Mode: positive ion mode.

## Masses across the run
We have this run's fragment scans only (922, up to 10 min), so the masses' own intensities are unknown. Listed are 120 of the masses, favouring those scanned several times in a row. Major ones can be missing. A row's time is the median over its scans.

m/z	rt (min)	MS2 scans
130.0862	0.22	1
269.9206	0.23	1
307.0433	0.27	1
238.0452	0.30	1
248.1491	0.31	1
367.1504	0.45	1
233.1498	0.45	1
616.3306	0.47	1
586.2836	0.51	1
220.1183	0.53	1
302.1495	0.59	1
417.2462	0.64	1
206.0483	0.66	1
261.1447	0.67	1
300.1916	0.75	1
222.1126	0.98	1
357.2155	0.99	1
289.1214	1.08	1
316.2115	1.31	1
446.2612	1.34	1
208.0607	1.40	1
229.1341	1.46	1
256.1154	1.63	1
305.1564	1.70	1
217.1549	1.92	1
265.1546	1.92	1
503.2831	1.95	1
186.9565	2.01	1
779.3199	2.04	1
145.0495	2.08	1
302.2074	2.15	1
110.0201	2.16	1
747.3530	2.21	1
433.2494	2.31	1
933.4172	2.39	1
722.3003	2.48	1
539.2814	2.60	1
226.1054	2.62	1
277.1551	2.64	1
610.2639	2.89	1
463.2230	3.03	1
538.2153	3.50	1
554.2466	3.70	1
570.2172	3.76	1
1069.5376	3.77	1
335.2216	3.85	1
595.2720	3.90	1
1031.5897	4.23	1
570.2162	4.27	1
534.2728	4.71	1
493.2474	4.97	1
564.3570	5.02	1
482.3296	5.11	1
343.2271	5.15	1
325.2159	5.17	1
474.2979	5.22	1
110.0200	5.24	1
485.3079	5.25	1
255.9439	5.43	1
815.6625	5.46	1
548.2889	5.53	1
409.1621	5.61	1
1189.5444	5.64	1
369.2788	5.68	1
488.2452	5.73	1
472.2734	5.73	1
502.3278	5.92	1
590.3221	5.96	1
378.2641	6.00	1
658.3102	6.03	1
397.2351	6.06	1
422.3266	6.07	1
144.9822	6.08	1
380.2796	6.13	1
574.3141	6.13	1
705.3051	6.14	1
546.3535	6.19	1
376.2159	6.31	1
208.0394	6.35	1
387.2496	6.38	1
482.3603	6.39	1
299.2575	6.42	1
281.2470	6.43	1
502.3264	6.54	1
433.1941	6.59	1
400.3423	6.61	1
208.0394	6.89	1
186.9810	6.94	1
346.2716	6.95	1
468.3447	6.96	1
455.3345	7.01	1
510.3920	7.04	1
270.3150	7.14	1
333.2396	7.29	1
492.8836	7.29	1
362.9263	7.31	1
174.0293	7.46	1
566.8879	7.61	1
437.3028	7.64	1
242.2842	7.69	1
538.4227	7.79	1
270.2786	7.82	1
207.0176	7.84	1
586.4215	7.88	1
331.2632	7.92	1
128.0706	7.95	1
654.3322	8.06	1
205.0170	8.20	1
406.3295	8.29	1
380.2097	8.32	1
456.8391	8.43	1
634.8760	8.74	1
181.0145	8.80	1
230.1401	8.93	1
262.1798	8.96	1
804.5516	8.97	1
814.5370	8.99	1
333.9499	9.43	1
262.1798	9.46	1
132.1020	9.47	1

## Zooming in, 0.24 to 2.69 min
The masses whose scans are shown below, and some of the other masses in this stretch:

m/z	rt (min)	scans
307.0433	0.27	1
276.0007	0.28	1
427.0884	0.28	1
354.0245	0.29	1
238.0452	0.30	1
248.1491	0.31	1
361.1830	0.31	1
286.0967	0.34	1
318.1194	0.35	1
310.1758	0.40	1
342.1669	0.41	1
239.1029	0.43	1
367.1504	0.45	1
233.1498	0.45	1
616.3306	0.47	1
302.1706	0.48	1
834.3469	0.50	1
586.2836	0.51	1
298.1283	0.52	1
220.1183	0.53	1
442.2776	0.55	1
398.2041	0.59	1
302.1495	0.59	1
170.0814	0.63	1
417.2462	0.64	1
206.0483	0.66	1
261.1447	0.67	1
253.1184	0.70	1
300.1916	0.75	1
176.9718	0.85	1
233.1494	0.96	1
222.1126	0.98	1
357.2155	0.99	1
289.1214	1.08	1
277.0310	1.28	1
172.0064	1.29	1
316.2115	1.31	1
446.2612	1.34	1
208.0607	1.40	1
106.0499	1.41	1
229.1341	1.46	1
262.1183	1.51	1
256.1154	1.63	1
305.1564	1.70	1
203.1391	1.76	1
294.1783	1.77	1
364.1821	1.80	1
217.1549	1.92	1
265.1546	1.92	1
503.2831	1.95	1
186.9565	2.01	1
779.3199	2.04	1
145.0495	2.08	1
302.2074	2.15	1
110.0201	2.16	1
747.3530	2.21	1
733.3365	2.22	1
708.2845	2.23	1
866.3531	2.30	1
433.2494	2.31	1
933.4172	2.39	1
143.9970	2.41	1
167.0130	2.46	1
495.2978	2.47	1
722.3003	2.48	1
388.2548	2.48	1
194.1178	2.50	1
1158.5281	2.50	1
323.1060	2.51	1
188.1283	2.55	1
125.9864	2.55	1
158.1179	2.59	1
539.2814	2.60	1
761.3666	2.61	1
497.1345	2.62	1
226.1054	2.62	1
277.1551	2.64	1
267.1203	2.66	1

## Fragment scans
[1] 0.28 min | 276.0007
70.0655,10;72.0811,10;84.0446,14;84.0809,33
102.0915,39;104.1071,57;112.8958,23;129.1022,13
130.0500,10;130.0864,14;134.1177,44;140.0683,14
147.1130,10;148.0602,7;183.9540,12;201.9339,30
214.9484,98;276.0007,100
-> Ion formula probably C5H13KNNaO6P+. This ion alone may not settle the call.
Peaks: 70.0655 C4H8N+ | 72.0811 C4H10N+ | 84.0446 C4H6NO+ | 84.0809 C5H10N+ | 102.0915 C5H12NO+ | 130.0500 C5H8NO3+ | 140.0683 C5H11NNaO2+ | 183.9540 C2H5KNNaO3P+ | 214.9484 C3H6KNaO5P+ | 276.0007 C5H13KNNaO6P+ precursor

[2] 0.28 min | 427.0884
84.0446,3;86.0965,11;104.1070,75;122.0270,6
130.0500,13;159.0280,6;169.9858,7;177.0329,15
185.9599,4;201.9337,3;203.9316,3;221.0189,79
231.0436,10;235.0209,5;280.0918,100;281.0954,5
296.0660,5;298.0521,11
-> Low-mass fragments fit 130.0500 C5H8NO3+, 104.1070 C5H14NO+, 86.0965 C5H12N+. Commonly read as 104.1070 (choline), though other structures fit.

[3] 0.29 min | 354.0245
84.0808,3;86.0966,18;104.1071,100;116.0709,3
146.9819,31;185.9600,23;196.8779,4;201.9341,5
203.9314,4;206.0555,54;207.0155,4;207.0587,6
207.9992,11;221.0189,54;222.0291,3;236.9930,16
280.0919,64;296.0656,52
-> Low-mass fragments fit 104.1071 C5H14NO+, 86.0966 C5H12N+. Commonly read as 104.1071 (choline), 86.0966 (leucine or isoleucine immonium), though other structures fit.

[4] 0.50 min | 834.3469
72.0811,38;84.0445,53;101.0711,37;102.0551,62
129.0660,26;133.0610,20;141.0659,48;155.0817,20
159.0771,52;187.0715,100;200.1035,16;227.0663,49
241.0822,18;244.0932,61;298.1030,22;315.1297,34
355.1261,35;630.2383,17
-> Low-mass fragments fit 159.0771 C6H11N2O3+, 155.0817 C7H11N2O2+, 141.0659 C6H9N2O2+, 129.0660 C5H9N2O2+, 102.0551 C4H8NO2+, 101.0711 C4H9N2O+, 84.0445 C4H6NO+, 72.0811 C4H10N+. Commonly read as 84.0445 (glutamate or glutamine fragment), though other structures fit.

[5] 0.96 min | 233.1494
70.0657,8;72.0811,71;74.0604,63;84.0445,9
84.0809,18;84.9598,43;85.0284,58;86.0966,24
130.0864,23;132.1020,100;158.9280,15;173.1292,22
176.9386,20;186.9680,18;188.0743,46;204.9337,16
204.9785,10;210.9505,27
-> Likely formula C10H20N2O4 ([M+H]+, ion C10H21N2O4+). Class: Carboxylic acids and derivatives.
Peaks: 70.0657 C4H8N+ | 72.0811 C4H10N+ | 74.0604 C3H8NO+ | 84.0445 C4H6NO+ | 84.0809 C5H10N+ | 85.0284 C4H5O2+ | 86.0966 C5H12N+ | 130.0864 C6H12NO2+ | 132.1020 C6H14NO2+ | 173.1292 C8H17N2O2+

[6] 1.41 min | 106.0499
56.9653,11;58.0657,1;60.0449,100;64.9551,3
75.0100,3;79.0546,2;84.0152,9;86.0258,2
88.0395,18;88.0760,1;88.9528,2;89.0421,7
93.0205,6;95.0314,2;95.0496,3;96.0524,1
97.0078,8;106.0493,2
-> Tentatively SERINE, NC(CO)C(=O)O (C3H7NO3, [M+H]+). Class: Carboxylic acids and derivatives.
Structure candidates for C3H7NO3 [M+H]+, most likely first: 67% SERINE, NC(CO)C(=O)O | 33% other
Peaks: 60.0449 C2H6NO+ | 88.0395 C3H6NO2+ | 106.0493 C3H8NO3+ precursor

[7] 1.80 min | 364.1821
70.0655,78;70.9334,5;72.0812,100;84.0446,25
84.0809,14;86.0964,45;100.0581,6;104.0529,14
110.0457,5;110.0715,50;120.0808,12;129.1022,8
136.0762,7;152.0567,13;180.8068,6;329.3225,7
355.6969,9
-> Ranked ion formulas (unconfirmed): C13H26N5O7+ 0.25. Low-mass fragments fit 136.0762 C8H10NO+, 129.1022 C6H13N2O+, 120.0808 C8H10N+, 110.0715 C5H8N3+, 86.0964 C5H12N+, 84.0809 C5H10N+, 84.0446 C4H6NO+, 72.0812 C4H10N+, 70.0655 C4H8N+. Commonly read as 110.0715 (histidine immonium), 86.0964 (leucine or isoleucine immonium), 84.0446 (glutamate or glutamine fragment), though other structures fit.

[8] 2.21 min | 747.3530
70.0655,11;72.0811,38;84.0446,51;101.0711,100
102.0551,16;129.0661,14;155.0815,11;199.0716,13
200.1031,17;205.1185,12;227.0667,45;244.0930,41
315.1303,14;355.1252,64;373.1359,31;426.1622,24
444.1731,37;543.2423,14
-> Likely formula C30H50N8O14 ([M+H]+, ion C30H51N8O14+).
Peaks: 70.0655 C4H8N+ | 72.0811 C4H10N+ | 84.0446 C4H6NO+ | 101.0711 C4H9N2O+ | 102.0551 C4H8NO2+ | 129.0661 C5H9N2O2+ | 155.0815 C7H11N2O2+ | 199.0716 C8H11N2O4+ | 200.1031 C8H14N3O3+ | 205.1185 C8H17N2O4+ | 227.0667 C9H11N2O5+ | 244.0930 C9H14N3O5+

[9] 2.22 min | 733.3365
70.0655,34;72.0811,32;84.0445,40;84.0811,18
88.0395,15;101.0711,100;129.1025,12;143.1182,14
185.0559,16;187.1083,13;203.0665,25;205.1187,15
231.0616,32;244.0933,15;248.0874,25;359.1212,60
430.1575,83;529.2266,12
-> Ion formula probably C29H49N8O14+.
Peaks: 70.0655 C4H8N+ | 72.0811 C4H10N+ | 84.0445 C4H6NO+ | 84.0811 C5H10N+ | 88.0395 C3H6NO2+ | 101.0711 C4H9N2O+ | 129.1025 C6H13N2O+ | 143.1182 C7H15N2O+ | 185.0559 C7H9N2O4+ | 187.1083 C8H15N2O3+ | 203.0665 C7H11N2O5+ | 205.1187 C8H17N2O4+ | 231.0616 C8H11N2O6+ | 248.0874 C8H14N3O6+

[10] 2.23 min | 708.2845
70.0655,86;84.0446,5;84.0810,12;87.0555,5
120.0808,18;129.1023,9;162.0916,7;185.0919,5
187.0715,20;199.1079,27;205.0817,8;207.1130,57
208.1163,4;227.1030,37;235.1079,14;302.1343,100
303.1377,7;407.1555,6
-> Low-mass fragments fit 129.1023 C6H13N2O+, 120.0808 C8H10N+, 84.0810 C5H10N+, 84.0446 C4H6NO+, 70.0655 C4H8N+. Commonly read as 120.0808 (phenylalanine immonium), 70.0655 (proline immonium), though other structures fit.

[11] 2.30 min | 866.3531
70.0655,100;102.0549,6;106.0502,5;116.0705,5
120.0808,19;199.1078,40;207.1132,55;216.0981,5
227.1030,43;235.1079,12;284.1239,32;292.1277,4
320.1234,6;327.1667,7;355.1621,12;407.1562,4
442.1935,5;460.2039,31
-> Ion formula probably C36H52N9O16+.
Structure candidates for C36H51N9O16 [M+H]+, most likely first: 16% CC(NC(=O)C(CO)NC(=O)CNC(=O)C(CCC(=O)O)NC(=O)C1CCCN1C(=O)C(CC(=O)O)NC(=O)CNC(=O)C(Cc1ccccc1)NC(=O)C(N)CO)C(=O)O (in silico) | 84% other
Peaks: 70.0655 C4H8N+ | 102.0549 C4H8NO2+ | 106.0502 C3H8NO3+ | 116.0705 C5H10NO2+ | 120.0808 C8H10N+ | 199.1078 C9H15N2O3+ | 207.1132 C11H15N2O2+ | 216.0981 C8H14N3O4+ | 227.1030 C10H15N2O4+ | 235.1079 C12H15N2O3+ | 284.1239 C12H18N3O5+ | 292.1277 C10H14N9O2+ | 320.1234 C15H18N3O5+

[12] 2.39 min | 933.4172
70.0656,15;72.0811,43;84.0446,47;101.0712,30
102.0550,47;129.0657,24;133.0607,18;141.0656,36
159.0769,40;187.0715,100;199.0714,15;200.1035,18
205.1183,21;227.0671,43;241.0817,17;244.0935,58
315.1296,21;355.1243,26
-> Ion formula probably C37H61N10O18+.
Peaks: 70.0656 C4H8N+ | 72.0811 C4H10N+ | 84.0446 C4H6NO+ | 101.0712 C4H9N2O+ | 102.0550 C4H8NO2+ | 129.0657 C5H9N2O2+ | 133.0607 C4H9N2O3+ | 141.0656 C6H9N2O2+ | 159.0769 C6H11N2O3+ | 187.0715 C7H11N2O4+ | 199.0714 C8H11N2O4+ | 200.1035 C8H14N3O3+ | 205.1183 C8H17N2O4+ | 241.0817 C10H13N2O5+

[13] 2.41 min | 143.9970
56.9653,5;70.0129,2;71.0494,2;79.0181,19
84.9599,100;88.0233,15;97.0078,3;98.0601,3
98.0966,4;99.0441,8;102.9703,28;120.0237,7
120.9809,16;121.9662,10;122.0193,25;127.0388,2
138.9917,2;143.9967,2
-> Reads as inorganic or metal-containing ion. This scan alone may not settle the call.

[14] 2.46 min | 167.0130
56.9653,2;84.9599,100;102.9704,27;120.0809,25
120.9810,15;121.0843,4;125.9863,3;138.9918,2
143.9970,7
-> Likely calcium adduct ion: CaC5H7N2O2+.

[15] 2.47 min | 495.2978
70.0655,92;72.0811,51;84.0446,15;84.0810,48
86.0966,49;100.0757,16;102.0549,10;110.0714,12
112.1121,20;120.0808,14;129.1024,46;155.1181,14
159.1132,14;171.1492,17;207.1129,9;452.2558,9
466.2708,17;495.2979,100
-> Likely formula C28H38N4O4 ([M+H]+, ion C28H39N4O4+).
Structure candidates for C28H38N4O4 [M+H]+, most likely first: 17% O=C1CC2NCCCNCCCCN(CCCN1)C(=O)CCc1ccc(O)c(c1)Oc1ccc2cc1 (in silico) | 83% other
Peaks: 70.0655 C4H8N+ | 72.0811 C4H10N+ | 84.0446 C4H6NO+ | 84.0810 C5H10N+ | 86.0966 C5H12N+ | 100.0757 C5H10NO+ | 102.0549 C4H8NO2+ | 110.0714 C5H8N3+ | 112.1121 C7H14N+ | 120.0808 C8H10N+ | 129.1024 C6H13N2O+ | 155.1181 C8H15N2O+ | 159.1132 C7H15N2O2+ | 171.1492 C9H19N2O+ | 207.1129 C11H15N2O2+ | 452.2558 C26H34N3O4+ | 466.2708 C27H36N3O4+ | 495.2979 C28H39N4O4+ precursor

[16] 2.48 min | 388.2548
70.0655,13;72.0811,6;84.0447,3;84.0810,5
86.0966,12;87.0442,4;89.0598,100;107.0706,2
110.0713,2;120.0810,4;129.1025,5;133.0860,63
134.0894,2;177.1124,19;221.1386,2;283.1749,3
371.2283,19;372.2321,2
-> [M+NH4]+ of C16H34O9, probably Octaethylene glycol, OCCOCCOCCOCCOCCOCCOCCOCCO. Class: Organooxygen compounds.
Structure candidates for C16H34O9 [M+NH4]+, most likely first: 90% Octaethylene glycol, OCCOCCOCCOCCOCCOCCOCCOCCO | 10% other
Peaks: 89.0598 C4H9O2+ | 133.0860 C6H13O3+ | 177.1124 C8H17O4+ | 371.2283 C16H35O9+

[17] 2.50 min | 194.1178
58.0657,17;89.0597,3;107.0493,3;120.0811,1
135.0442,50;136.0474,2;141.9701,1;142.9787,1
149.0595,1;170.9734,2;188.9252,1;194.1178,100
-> Tentatively (4-carboxyphenyl)methyl-trimethylazanium, C[N+](C)(C)Cc1ccc(C(=O)O)cc1 (C11H16NO2, [M]+).
Structure candidates for C11H16NO2 [M]+, most likely first: 57% (4-carboxyphenyl)methyl-trimethylazanium, C[N+](C)(C)Cc1ccc(C(=O)O)cc1 | 6% (3-carboxyphenyl)methyl-trimethylazanium, C[N+](C)(C)Cc1cccc(C(=O)O)c1 | 37% other
Peaks: 58.0657 C3H8N+ | 107.0493 C7H7O+ | 135.0442 C8H7O2+ | 194.1178 C11H16NO2+ precursor

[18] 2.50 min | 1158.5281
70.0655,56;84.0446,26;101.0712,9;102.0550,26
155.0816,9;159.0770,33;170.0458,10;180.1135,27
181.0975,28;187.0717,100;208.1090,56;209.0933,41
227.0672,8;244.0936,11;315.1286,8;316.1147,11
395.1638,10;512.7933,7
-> Low-mass fragments fit 159.0770 C6H11N2O3+, 155.0816 C7H11N2O2+, 102.0550 C4H8NO2+, 101.0712 C4H9N2O+, 84.0446 C4H6NO+, 70.0655 C4H8N+. Commonly read as 84.0446 (glutamate or glutamine fragment), 70.0655 (proline immonium), though other structures fit.

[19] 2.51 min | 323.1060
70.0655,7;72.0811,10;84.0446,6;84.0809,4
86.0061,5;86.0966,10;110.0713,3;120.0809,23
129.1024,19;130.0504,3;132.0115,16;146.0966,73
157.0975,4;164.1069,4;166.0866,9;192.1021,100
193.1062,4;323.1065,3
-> Ranked ion formulas (unconfirmed): C15H19N2O4S+ 0.78. The first would be C15H18N2O4S as [M+H]+. If C15H19N2O4S+: assigned ions: 192.1021 C11H14NO2+, 166.0866 C9H12NO2+, 146.0966 C10H12N+, 132.0115 C4H6NO2S+, 129.1024 C6H13N2O+, 120.0809 C8H10N+, 86.0966 C5H12N+, 86.0061 C3H4NS+, 84.0809 C5H10N+, 84.0446 C4H6NO+, 72.0811 C4H10N+, 70.0655 C4H8N+.

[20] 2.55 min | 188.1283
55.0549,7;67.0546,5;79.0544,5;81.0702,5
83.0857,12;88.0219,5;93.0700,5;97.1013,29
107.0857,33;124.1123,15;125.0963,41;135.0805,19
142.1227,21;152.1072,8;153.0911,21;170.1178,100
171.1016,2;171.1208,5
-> Tentatively 9-amino-9-oxononanoic acid, NC(=O)CCCCCCCC(=O)O (C9H17NO3, [M+H]+). Class: Fatty Acyls.
Structure candidates for C9H17NO3 [M+H]+, most likely first: 53% 9-amino-9-oxononanoic acid, NC(=O)CCCCCCCC(=O)O | 7% 8-amino-7-oxononanoic acid, CC(N)C(=O)CCCCCC(=O)O | 5% 8-amino-2-methyl-8-oxooctanoic acid, CC(CCCCCC(N)=O)C(=O)O | 35% other
Peaks: 55.0549 C4H7+ | 67.0546 C5H7+ | 79.0544 C6H7+ | 81.0702 C6H9+ | 83.0857 C6H11+ | 93.0700 C7H9+ | 97.1013 C7H13+ | 107.0857 C8H11+ | 124.1123 C8H14N+ | 125.0963 C8H13O+ | 135.0805 C9H11O+ | 142.1227 C8H16NO+ | 152.1072 C9H14NO+ | 153.0911 C9H13O2+ | 170.1178 C9H16NO2+

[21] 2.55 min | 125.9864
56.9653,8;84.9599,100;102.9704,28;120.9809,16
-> Likely calcium adduct ion: CaC3H4NO2+.

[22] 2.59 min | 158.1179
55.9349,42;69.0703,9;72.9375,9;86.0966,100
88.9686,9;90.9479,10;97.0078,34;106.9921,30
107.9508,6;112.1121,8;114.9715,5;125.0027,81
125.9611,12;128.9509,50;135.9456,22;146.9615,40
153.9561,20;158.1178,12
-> Ion formula probably C8H16NO2+. This scan alone may not settle the call. Much of the strong signal is not assigned to this ion.

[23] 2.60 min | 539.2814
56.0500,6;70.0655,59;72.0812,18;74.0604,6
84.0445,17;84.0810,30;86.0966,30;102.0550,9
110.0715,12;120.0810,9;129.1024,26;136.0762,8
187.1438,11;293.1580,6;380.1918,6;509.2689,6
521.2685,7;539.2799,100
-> Ion formula probably C22H40N6NaO8+. This spectrum alone may not be enough to confirm it.
Peaks: 56.0500 C3H6N+ | 70.0655 C4H8N+ | 72.0812 C4H10N+ | 74.0604 C3H8NO+ | 84.0445 C4H6NO+ | 84.0810 C5H10N+ | 86.0966 C5H12N+ | 102.0550 C4H8NO2+ | 110.0715 C5H8N3+ | 120.0810 C8H10N+ | 129.1024 C6H13N2O+ | 136.0762 C8H10NO+ | 187.1438 C9H19N2O2+ | 509.2689 C21H38N6NaO7+ | 521.2685 C22H38N6NaO7+ | 539.2799 C22H40N6NaO8+ precursor

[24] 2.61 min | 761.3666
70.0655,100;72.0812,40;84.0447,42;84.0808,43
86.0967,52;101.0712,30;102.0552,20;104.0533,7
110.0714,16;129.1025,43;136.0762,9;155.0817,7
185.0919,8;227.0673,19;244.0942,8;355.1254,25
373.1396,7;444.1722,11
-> Ion formula probably C31H53N8O14+.
Peaks: 70.0655 C4H8N+ | 72.0812 C4H10N+ | 84.0447 C4H6NO+ | 84.0808 C5H10N+ | 86.0967 C5H12N+ | 101.0712 C4H9N2O+ | 102.0552 C4H8NO2+ | 110.0714 C5H8N3+ | 129.1025 C6H13N2O+ | 136.0762 C8H10NO+ | 155.0817 C7H11N2O2+ | 185.0919 C8H13N2O3+ | 244.0942 C10H10N7O+

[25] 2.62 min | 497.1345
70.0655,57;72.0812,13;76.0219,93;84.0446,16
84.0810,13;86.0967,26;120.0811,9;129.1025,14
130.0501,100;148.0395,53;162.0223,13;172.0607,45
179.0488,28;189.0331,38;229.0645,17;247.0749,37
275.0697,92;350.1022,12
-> Likely formula C20H24N4O9S ([M+H]+, ion C20H25N4O9S+).
Structure candidates for C20H24N4O9S [M+H]+, most likely first: 17% CC(=O)NC(CCC(=O)NC(CSC(=O)c1ccccc1NC=O)C(=O)NCC(=O)O)C(=O)O (in silico) | 83% other
Peaks: 70.0655 C4H8N+ | 72.0812 C4H10N+ | 76.0219 C2H6NS+ | 84.0446 C4H6NO+ | 84.0810 C5H10N+ | 86.0967 C5H12N+ | 120.0811 C8H10N+ | 129.1025 C6H13N2O+ | 130.0501 C5H8NO3+ | 148.0395 C8H6NO2+ | 162.0223 C5H8NO3S+ | 172.0607 C7H10NO4+ | 350.1022 C12H20N3O7S+

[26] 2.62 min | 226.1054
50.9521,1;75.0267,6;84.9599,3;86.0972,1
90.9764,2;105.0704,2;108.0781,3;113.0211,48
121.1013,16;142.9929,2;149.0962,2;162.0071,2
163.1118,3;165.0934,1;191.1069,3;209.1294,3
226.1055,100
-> Likely formula C9H17NO4 ([M+Na]+, ion C9H17NNaO4+). Class: Carboxylic acids and derivatives.
Peaks: 108.0781 C5H11NNa+ | 113.0211 C3H6NaO3+ | 121.1013 C9H13+ | 226.1055 C9H17NNaO4+ precursor

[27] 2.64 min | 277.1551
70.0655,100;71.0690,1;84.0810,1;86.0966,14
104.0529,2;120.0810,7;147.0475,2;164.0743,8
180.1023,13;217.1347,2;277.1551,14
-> Likely COC(=O)C(Cc1ccccc1)NC(=O)C1CCCN1 or a close isomer (C15H20N2O3, [M+H]+). Class: Carboxylic acids and derivatives.
Peaks: 70.0655 C4H8N+ | 86.0966 C5H12N+ | 120.0810 C8H10N+ | 180.1023 C10H14NO2+ | 277.1551 C15H21N2O3+ precursor

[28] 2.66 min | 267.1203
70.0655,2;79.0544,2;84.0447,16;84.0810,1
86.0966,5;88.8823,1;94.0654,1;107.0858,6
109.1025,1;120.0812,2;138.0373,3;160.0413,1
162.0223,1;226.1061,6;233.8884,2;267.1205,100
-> Low-mass fragments fit 120.0812 C8H10N+, 107.0858 C8H11+, 94.0654 C6H8N+, 86.0966 C5H12N+, 84.0810 C5H10N+, 84.0447 C4H6NO+, 79.0544 C6H7+, 70.0655 C4H8N+. Commonly read as 86.0966 (leucine or isoleucine immonium), 84.0447 (glutamate or glutamine fragment), though other structures fit.

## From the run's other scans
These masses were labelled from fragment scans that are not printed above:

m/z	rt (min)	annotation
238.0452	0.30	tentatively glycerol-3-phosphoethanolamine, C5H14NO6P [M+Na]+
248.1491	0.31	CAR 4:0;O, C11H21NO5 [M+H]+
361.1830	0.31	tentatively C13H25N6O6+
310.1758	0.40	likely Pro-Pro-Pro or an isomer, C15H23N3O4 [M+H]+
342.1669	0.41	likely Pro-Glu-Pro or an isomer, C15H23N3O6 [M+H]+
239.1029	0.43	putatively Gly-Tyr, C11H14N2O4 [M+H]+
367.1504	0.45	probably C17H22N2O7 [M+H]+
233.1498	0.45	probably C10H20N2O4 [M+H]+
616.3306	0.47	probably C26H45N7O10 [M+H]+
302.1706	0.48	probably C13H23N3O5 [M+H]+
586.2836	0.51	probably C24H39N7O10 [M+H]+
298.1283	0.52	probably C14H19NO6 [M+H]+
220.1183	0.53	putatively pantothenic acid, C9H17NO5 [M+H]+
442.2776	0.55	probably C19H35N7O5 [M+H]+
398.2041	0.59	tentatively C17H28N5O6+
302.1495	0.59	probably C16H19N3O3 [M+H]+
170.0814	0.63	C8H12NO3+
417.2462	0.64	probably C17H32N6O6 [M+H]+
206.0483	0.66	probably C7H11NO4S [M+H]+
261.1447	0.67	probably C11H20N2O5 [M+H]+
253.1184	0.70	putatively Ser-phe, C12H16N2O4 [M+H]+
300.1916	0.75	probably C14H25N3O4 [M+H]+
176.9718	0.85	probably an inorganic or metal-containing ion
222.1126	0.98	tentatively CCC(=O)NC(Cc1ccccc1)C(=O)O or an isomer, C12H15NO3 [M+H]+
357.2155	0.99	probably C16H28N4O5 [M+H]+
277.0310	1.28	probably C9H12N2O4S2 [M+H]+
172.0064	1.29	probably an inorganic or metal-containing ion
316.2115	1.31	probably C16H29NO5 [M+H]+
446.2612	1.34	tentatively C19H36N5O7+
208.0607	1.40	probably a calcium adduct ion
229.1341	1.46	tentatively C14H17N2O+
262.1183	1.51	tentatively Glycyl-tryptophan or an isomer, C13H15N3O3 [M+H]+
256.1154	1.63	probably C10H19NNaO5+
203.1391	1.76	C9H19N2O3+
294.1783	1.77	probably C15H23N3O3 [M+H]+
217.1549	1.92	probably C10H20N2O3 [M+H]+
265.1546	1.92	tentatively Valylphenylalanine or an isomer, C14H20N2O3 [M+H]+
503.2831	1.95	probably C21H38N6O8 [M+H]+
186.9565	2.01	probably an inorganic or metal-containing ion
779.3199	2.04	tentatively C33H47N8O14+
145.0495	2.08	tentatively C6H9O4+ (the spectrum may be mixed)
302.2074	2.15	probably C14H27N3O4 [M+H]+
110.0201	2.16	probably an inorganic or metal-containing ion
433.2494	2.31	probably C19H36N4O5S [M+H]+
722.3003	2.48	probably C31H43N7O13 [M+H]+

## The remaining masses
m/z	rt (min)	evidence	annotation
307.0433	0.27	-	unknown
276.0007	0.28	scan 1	tentatively C5H13KNNaO6P+
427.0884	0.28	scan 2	unknown
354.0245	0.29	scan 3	unknown
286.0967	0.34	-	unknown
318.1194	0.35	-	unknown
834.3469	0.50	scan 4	unknown
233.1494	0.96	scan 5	probably C10H20N2O4 [M+H]+
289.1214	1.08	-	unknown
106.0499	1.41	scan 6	tentatively SERINE, C3H7NO3 [M+H]+
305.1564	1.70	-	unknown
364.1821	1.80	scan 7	unknown
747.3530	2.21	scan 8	probably C30H50N8O14 [M+H]+
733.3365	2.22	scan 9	tentatively C29H49N8O14+
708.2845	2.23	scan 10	unknown
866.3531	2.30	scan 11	tentatively C36H52N9O16+
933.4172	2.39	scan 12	tentatively C37H61N10O18+
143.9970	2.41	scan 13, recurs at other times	probably an inorganic or metal-containing ion (perhaps background, or a peak's tail)
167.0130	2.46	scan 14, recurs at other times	probably a calcium adduct ion (perhaps background, or a peak's tail)
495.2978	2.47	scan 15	probably C28H38N4O4 [M+H]+
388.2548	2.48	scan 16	likely Octaethylene glycol, C16H34O9 [M+NH4]+, usually a lab contaminant
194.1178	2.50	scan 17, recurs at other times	tentatively (4-carboxyphenyl)methyl-trimethylazanium, C11H16NO2 [M]+, usually a lab contaminant (perhaps background, or a peak's tail)
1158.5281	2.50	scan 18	unknown
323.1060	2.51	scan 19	unknown
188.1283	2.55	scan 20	tentatively 9-amino-9-oxononanoic acid, C9H17NO3 [M+H]+
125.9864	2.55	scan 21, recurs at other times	probably a calcium adduct ion (perhaps background, or a peak's tail)
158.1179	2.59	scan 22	tentatively C8H16NO2+ (the spectrum may be mixed)
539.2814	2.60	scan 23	tentatively C22H40N6NaO8+
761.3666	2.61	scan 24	tentatively C31H53N8O14+
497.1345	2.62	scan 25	probably C20H24N4O9S [M+H]+
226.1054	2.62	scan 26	probably C9H17NO4 [M+Na]+
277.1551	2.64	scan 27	likely COC(=O)C(Cc1ccccc1)NC(=O)C1CCCN1 or an isomer, C15H20N2O3 [M+H]+
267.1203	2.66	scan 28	unknown